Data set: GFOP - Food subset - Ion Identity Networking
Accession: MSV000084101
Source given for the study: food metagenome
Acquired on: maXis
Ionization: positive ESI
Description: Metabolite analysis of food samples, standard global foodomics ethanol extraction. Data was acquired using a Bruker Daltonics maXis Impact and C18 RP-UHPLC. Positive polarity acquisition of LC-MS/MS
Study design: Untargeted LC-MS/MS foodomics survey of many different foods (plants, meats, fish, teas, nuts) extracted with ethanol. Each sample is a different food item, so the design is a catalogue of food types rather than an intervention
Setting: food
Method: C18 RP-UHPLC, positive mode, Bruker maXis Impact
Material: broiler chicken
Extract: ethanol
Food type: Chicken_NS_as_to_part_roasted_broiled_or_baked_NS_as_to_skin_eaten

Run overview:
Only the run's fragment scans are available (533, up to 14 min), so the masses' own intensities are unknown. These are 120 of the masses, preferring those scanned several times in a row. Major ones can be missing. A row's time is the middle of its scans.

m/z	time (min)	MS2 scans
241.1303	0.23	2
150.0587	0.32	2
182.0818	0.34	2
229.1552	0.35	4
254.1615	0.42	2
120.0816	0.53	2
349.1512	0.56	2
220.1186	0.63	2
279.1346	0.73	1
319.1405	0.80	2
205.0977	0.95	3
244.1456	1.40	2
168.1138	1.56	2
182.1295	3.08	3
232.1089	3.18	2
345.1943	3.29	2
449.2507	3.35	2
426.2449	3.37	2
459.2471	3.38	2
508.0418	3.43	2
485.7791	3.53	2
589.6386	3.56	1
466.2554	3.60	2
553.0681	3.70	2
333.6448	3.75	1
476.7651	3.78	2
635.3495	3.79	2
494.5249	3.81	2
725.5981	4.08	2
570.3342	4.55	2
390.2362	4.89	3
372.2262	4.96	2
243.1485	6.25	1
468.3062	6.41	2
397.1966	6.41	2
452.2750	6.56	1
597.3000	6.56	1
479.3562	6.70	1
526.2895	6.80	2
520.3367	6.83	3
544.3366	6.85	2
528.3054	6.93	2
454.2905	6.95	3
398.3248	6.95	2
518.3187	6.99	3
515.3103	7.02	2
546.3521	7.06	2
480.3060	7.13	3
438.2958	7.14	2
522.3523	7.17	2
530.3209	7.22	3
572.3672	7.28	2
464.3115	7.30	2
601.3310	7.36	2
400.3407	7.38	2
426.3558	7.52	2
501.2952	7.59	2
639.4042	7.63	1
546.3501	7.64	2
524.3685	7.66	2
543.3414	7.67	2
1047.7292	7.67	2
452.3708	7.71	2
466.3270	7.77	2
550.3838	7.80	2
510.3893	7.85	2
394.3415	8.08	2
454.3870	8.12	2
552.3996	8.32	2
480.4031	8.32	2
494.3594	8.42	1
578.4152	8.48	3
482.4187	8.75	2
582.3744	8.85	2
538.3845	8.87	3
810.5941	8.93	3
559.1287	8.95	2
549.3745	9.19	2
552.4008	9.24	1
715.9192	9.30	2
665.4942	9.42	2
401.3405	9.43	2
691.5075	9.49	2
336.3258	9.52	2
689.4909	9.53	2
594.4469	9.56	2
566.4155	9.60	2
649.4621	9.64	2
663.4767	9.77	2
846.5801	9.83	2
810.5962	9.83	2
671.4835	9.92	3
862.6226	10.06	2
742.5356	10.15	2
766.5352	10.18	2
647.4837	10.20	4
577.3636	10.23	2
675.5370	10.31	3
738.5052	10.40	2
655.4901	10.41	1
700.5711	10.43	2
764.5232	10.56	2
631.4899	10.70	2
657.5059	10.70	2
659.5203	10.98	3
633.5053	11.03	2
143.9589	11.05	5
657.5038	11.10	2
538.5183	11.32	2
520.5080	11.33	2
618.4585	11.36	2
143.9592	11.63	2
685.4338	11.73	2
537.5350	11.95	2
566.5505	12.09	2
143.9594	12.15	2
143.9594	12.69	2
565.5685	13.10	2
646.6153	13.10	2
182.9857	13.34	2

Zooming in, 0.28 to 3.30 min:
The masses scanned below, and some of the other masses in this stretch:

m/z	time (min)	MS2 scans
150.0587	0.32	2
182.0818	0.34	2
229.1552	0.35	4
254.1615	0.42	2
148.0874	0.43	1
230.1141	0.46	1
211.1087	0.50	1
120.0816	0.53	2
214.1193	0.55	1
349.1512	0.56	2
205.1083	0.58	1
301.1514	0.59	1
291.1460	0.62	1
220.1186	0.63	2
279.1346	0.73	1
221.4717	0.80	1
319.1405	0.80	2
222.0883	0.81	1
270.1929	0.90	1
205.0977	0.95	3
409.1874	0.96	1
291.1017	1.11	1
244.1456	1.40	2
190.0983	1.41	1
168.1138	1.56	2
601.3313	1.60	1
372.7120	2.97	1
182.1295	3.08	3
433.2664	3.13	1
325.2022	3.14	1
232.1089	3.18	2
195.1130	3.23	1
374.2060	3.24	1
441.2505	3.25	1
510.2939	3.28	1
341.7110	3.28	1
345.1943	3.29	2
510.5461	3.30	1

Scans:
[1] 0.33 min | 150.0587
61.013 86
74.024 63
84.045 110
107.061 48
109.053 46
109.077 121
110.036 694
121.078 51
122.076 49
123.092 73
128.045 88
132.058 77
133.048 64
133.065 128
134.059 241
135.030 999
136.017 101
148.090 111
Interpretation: Tentative composition C5H12NO2S+. This scan alone may not settle the call. Much of the strong signal is not assigned to this ion.

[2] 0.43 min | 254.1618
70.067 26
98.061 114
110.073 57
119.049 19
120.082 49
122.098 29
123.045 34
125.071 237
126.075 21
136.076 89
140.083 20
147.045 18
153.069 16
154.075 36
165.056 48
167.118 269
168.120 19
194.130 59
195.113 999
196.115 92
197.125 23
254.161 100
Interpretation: [M+H]+ of C11H19N5O2; a weak lead is Verpacamide A, NC(N)=NCCCC1NC(=O)C2CCCN2C1=O or something close to it. Class: Carboxylic acids and derivatives.
Annotated peaks: 98.061 C5H8NO+ (C6H12N4O lost) | 125.071 C6H9N2O+ (C5H11N3O lost) | 136.076 C8H10NO+ (C3H10N4O lost) | 167.118 C9H15N2O+ (C2H5N3O lost) | 194.130 C10H16N3O+ (CH4N2O lost) | 195.113 C10H15N2O2+ (CH5N3 lost) | 254.161 C11H20N5O2+ (precursor)

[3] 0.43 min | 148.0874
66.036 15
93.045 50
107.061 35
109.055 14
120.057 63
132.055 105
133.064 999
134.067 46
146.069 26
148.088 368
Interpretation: Tentative composition C8H10N3+.
Annotated peaks: 93.045 C5H5N2+ (C3H5N lost) | 120.057 C6H6N3+ (C2H4 lost) | 132.055 C7H6N3+ (CH4 lost) | 133.064 C7H7N3+• | 148.088 C8H10N3+ (precursor)

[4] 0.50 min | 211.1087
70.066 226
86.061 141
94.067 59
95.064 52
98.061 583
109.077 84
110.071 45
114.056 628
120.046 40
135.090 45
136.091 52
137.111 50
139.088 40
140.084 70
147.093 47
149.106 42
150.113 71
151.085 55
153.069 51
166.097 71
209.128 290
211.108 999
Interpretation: Tentative composition C10H15N2O3+. The call may need more than this one scan.
Annotated peaks: 70.066 C4H8N+ (C6H7NO3 lost) | 86.061 C4H8NO+ (C6H7NO2 lost) | 98.061 C5H8NO+ (C5H7NO2 lost) | 109.077 C6H9N2+ (C4H6O3 lost) | 114.056 C5H8NO2+ (C5H7NO lost) | 139.088 C7H11N2O+ (C3H4O2 lost) | 151.085 C8H11N2O+ (C2H4O2 lost) | 211.108 C10H15N2O3+ (precursor)
Candidates for C10H14N2O3 [M+H]+, with the chance of each: Cyclic-Pro-hyp, O=C1C2CC(O)CN2C(=O)C2CCCN12, p=0.14 | Pelopurin A, O=C1C2CCCN2C(=O)C2(O)CCCN12, p=0.03 | none of these, p=0.83

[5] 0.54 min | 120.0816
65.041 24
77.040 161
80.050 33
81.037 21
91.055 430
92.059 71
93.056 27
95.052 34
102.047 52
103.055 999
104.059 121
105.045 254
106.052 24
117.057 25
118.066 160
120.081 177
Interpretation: Neutral losses: NH3 to 103.055. Fragments with one fitting formula: 118.066 C8H8N+, 103.055 C8H7+, 91.055 C7H7+, 77.040 C6H5+. Possible markers: 91.055 (benzyl or tropylium).

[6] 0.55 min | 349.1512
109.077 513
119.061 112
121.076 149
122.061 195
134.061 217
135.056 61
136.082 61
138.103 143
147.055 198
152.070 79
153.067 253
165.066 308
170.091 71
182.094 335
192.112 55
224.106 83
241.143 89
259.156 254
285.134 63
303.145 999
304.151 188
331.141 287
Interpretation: Ion C16H21N4O5+, likely [M+H]+ of C16H20N4O5; structure open.
Annotated peaks: 109.077 C6H9N2+ | 119.061 C7H7N2+ | 121.076 C7H9N2+ | 122.061 C7H8NO+ | 134.061 C8H8NO+ | 135.056 C7H7N2O+ | 138.103 C7H12N3+ | 147.055 C8H7N2O+ | 152.070 C8H10NO2+ (C8H11N3O3 lost) | 153.067 C7H9N2O2+ (C9H12N2O3 lost) | 165.066 C8H9N2O2+ (C8H12N2O3 lost) | 170.091 C7H12N3O2+ (C9H9NO3 lost) | 182.094 C10H14O3+• | 192.112 C10H14N3O+ (C6H7NO4 lost) | 224.106 C15H14NO+ (CH7N3O4 lost) | 259.156 C14H19N4O+ (C2H2O4 lost) | 285.134 C15H17N4O2+ (CH2O2 + H2O lost) | 303.145 C15H19N4O3+ (CH2O2 lost) | 331.141 C16H19N4O4+ (H2O lost)

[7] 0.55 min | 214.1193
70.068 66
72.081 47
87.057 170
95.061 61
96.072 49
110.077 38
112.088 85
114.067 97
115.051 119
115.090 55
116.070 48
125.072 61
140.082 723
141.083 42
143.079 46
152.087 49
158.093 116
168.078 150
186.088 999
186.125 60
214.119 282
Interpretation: Neutral losses: C2H4 to 186.088, C2H6O to 168.078. Fragments with one fitting formula: 125.072 C6H9N2O+, 95.061 C5H7N2+. Formula candidates: C9H16N3O3+ 0.09.

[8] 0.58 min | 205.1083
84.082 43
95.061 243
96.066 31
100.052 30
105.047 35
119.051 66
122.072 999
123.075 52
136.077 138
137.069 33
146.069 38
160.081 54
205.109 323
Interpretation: Fragments with one fitting formula: 95.061 C5H7N2+. Formula candidates: C10H13N4O+ 0.16.

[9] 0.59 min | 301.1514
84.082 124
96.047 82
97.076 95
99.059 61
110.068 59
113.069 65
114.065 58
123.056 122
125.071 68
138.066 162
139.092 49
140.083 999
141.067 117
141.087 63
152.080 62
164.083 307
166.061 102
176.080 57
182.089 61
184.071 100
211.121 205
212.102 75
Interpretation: Tentative composition C12H21N4O5+.
Annotated peaks: 97.076 C5H9N2+ | 114.065 C4H8N3O+ (C8H13NO4 lost) | 123.056 C6H7N2O+ (C6H14N2O4 lost) | 125.071 C6H9N2O+ (C6H12N2O4 lost) | 138.066 C6H8N3O+ (C6H13NO4 lost) | 141.067 C6H9N2O2+ (C6H12N2O3 lost) | 164.083 C8H10N3O+ (C4H11NO4 lost) | 166.061 C7H8N3O2+ (C5H13NO3 lost) | 211.121 C11H17NO3+• | 212.102 C9H14N3O3+ (C3H7NO2 lost)

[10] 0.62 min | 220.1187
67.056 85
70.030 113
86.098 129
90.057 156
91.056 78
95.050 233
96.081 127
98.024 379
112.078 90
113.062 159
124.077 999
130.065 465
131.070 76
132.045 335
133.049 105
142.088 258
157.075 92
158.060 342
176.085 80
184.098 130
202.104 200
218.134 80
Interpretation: Composition C9H18NO5+; not identified further. This scan alone may not settle the call.

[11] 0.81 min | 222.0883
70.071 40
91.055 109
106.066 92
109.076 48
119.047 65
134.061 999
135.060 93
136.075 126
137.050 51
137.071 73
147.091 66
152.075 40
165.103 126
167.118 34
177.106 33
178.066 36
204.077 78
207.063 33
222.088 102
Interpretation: Tentative composition C10H12N3O3+. The call may need more than this one scan.
Annotated peaks: 91.055 C7H7+ (C3H5N3O3 lost) | 106.066 C7H8N+ (C3H4N2O3 lost) | 109.076 C6H9N2+ (C4H3NO3 lost) | 134.061 C8H8NO+ (C2H4N2O2 lost) | 136.075 C8H10NO+ (C2H2N2O2 lost) | 137.071 C7H9N2O+ (C3H3NO2 lost) | 147.091 C9H11N2+ (CHNO3 lost) | 204.077 C10H10N3O2+ (H2O lost) | 222.088 C10H12N3O3+ (precursor)

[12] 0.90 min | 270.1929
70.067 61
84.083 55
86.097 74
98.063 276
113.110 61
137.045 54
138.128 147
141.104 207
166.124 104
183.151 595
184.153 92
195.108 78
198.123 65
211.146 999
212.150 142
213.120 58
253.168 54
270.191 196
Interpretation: Fragments with one fitting formula: 138.128 C9H16N+, 86.097 C5H12N+.

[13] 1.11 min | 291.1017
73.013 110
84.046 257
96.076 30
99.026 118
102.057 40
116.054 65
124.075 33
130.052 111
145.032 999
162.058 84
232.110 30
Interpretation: [M+H]+ of C11H18N2O5S; best candidate, uncertain: CC=CSCC(NC(=O)CCC(N)C(=O)O)C(=O)O.
Annotated peaks: 99.026 C5H7S+ (C6H12N2O5 lost) | 116.054 C5H10NS+ (C6H9NO5 lost) | 130.052 C8H6N2+• | 145.032 C6H9O2S+ (C5H10N2O3 lost) | 162.058 C6H12NO2S+ (C5H7NO3 lost)
Candidates for C11H18N2O5S [M+H]+, with the chance of each: CC=CSCC(NC(=O)CCC(N)C(=O)O)C(=O)O, p=0.64 | none of these, p=0.36

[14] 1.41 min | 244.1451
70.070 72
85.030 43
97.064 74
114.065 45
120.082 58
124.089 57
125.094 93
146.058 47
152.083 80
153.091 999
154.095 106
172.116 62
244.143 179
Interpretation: Fragments with one fitting formula: 120.082 C8H10N+. Formula candidates: C12H23NO2P+ 0.58. The first would be C12H22NO2P as [M+H]+.

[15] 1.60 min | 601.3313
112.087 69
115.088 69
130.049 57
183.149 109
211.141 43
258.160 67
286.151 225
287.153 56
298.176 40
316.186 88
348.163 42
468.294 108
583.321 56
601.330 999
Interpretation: Ion C25H45N8O9+, likely [M+H]+ of C25H44N8O9; structure open.
Annotated peaks: 112.087 C5H10N3+ | 115.088 C5H11N2O+ | 130.049 C5H8NO3+ | 183.149 C10H19N2O+ | 258.160 C15H20N3O+ | 583.321 C25H43N8O8+ (H2O lost) | 601.330 C25H45N8O9+ (precursor)

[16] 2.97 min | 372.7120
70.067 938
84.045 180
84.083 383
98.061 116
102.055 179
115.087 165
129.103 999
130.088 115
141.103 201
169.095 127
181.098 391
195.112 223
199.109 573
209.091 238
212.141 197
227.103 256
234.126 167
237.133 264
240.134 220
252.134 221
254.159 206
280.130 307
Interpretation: Fragments with one fitting formula: 129.103 C6H13N2O+, 115.087 C5H11N2O+, 102.055 C4H8NO2+, 84.045 C4H6NO+. Possible markers: 84.045 (glutamate or glutamine fragment).

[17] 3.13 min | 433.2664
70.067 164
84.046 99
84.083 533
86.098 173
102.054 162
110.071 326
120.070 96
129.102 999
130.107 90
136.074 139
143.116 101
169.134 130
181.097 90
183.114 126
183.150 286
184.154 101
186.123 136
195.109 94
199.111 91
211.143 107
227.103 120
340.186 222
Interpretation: Fragments with one fitting formula: 102.054 C4H8NO2+.

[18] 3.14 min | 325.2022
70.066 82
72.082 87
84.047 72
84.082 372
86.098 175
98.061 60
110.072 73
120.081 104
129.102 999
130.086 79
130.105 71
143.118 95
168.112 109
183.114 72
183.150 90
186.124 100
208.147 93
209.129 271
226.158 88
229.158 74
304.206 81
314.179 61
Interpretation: Fragments with one fitting formula: 120.081 C8H10N+, 70.066 C4H8N+.

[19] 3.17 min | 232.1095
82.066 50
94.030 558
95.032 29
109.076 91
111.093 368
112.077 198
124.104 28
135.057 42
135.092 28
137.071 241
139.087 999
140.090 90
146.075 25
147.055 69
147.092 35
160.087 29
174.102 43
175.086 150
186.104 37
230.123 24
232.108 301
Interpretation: Composition C12H14N3O2+; not identified further.
Annotated peaks: 82.066 C5H8N+ (C7H6N2O2 lost) | 109.076 C6H9N2+ (C6H5NO2 lost) | 112.077 C6H10NO+ (C6H4N2O lost) | 137.071 C7H9N2O+ (C5H5NO lost) | 139.087 C7H11N2O+ (C5H3NO lost) | 147.055 C8H7N2O+ (C4H7NO lost) | 174.102 C10H12N3+ (C2H2O2 lost) | 175.086 C10H11N2O+ (C2H3NO lost) | 232.108 C12H14N3O2+ (precursor)

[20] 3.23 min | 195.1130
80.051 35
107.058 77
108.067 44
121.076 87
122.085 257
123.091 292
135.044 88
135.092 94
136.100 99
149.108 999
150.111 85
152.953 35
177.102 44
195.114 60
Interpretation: Ion C10H15N2O2+, likely [M+H]+ of C10H14N2O2; structure open.
Annotated peaks: 121.076 C7H9N2+ (C3H6O2 lost) | 122.085 C7H10N2+• | 123.091 C7H11N2+ (C3H4O2 lost) | 135.044 C8H7O2+ (C2H8N2 lost) | 135.092 C8H11N2+ (C2H4O2 lost) | 149.108 C9H13N2+ (CH2O2 lost) | 177.102 C10H13N2O+ (H2O lost) | 195.114 C10H15N2O2+ (precursor)
Candidates for C10H14N2O2 [M+H]+, with the chance of each: 4-(5,6-dimethylpyrazin-2-yl)butanoic acid, Cc1ncc(CCCC(=O)O)nc1C, p=0.10 | Cc1cnc(C)c(CCCC(=O)O)n1 (in silico), p=0.07 | Cc1cnc(CCCC(=O)O)c(C)n1 (in silico), p=0.04 | none of these, p=0.79

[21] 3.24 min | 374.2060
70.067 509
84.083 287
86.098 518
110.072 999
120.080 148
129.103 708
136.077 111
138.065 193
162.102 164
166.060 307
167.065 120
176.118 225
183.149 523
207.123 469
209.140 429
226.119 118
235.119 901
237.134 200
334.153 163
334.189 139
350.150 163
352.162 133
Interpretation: Fragments with one fitting formula: 136.077 C8H10NO+.

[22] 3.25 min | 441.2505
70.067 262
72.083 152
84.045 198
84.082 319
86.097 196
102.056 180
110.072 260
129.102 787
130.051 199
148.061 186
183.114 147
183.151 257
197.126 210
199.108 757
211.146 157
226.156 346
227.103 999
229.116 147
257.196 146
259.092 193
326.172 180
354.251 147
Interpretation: Fragments with one fitting formula: 102.056 C4H8NO2+, 86.097 C5H12N+, 84.082 C5H10N+, 84.045 C4H6NO+. Possible markers: 86.097 (leucine or isoleucine immonium), 84.082 (lysine or pipecolate immonium), 84.045 (glutamate or glutamine fragment).

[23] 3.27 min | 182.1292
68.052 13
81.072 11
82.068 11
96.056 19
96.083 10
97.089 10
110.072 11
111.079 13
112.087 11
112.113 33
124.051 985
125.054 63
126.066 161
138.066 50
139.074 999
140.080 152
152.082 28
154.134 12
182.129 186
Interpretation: Tentative composition C9H16N3O+. This scan alone may not settle the call.
Annotated peaks: 124.051 C5H6N3O+ (C4H10 lost) | 126.066 C5H8N3O+ (C4H8 lost) | 138.066 C6H8N3O+ (C3H8 lost) | 139.074 C6H9N3O+• | 182.129 C9H16N3O+ (precursor)

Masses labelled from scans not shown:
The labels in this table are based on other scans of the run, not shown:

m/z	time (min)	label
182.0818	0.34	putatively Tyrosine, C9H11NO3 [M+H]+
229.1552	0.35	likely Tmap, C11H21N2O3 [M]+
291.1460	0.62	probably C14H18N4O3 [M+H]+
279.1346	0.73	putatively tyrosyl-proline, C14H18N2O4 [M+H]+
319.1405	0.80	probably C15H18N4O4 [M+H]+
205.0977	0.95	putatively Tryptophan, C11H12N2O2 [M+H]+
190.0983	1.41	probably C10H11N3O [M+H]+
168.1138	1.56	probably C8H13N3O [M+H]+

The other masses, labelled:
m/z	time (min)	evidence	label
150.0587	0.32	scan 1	tentatively C5H12NO2S+ (the spectrum may be mixed)
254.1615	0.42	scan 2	tentatively Verpacamide A or an isomer, C11H19N5O2 [M+H]+
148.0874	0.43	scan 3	tentatively C8H10N3+
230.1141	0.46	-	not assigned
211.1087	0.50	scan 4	tentatively C10H15N2O3+
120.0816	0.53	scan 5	not assigned
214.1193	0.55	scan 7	not assigned
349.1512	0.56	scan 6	probably C16H20N4O5 [M+H]+
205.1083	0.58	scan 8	not assigned
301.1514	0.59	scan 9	tentatively C12H21N4O5+
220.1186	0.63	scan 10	probably C9H18NO5+
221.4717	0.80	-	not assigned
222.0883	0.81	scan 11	tentatively C10H12N3O3+
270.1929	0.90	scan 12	not assigned
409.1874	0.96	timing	probably [2M+H]+ of the molecule that gives 205.0977 (putatively Tryptophan)
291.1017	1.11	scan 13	tentatively CC=CSCC(NC(=O)CCC(N)C(=O)O)C(=O)O, C11H18N2O5S [M+H]+
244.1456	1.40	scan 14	not assigned
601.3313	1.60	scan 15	probably C25H44N8O9 [M+H]+
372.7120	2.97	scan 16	not assigned
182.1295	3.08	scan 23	tentatively C9H16N3O+
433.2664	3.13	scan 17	not assigned
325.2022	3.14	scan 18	not assigned
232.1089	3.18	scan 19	C12H14N3O2+
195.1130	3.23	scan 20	probably C10H14N2O2 [M+H]+
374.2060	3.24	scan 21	not assigned
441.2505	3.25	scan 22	not assigned
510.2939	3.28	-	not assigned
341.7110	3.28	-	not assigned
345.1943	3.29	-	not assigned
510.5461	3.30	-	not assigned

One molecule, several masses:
- At 0.95 min, 2 masses probably come from one molecule, putatively Tryptophan (C11H12N2O2): 205.0977 [M+H]+ and 409.1874 [2M+H]+.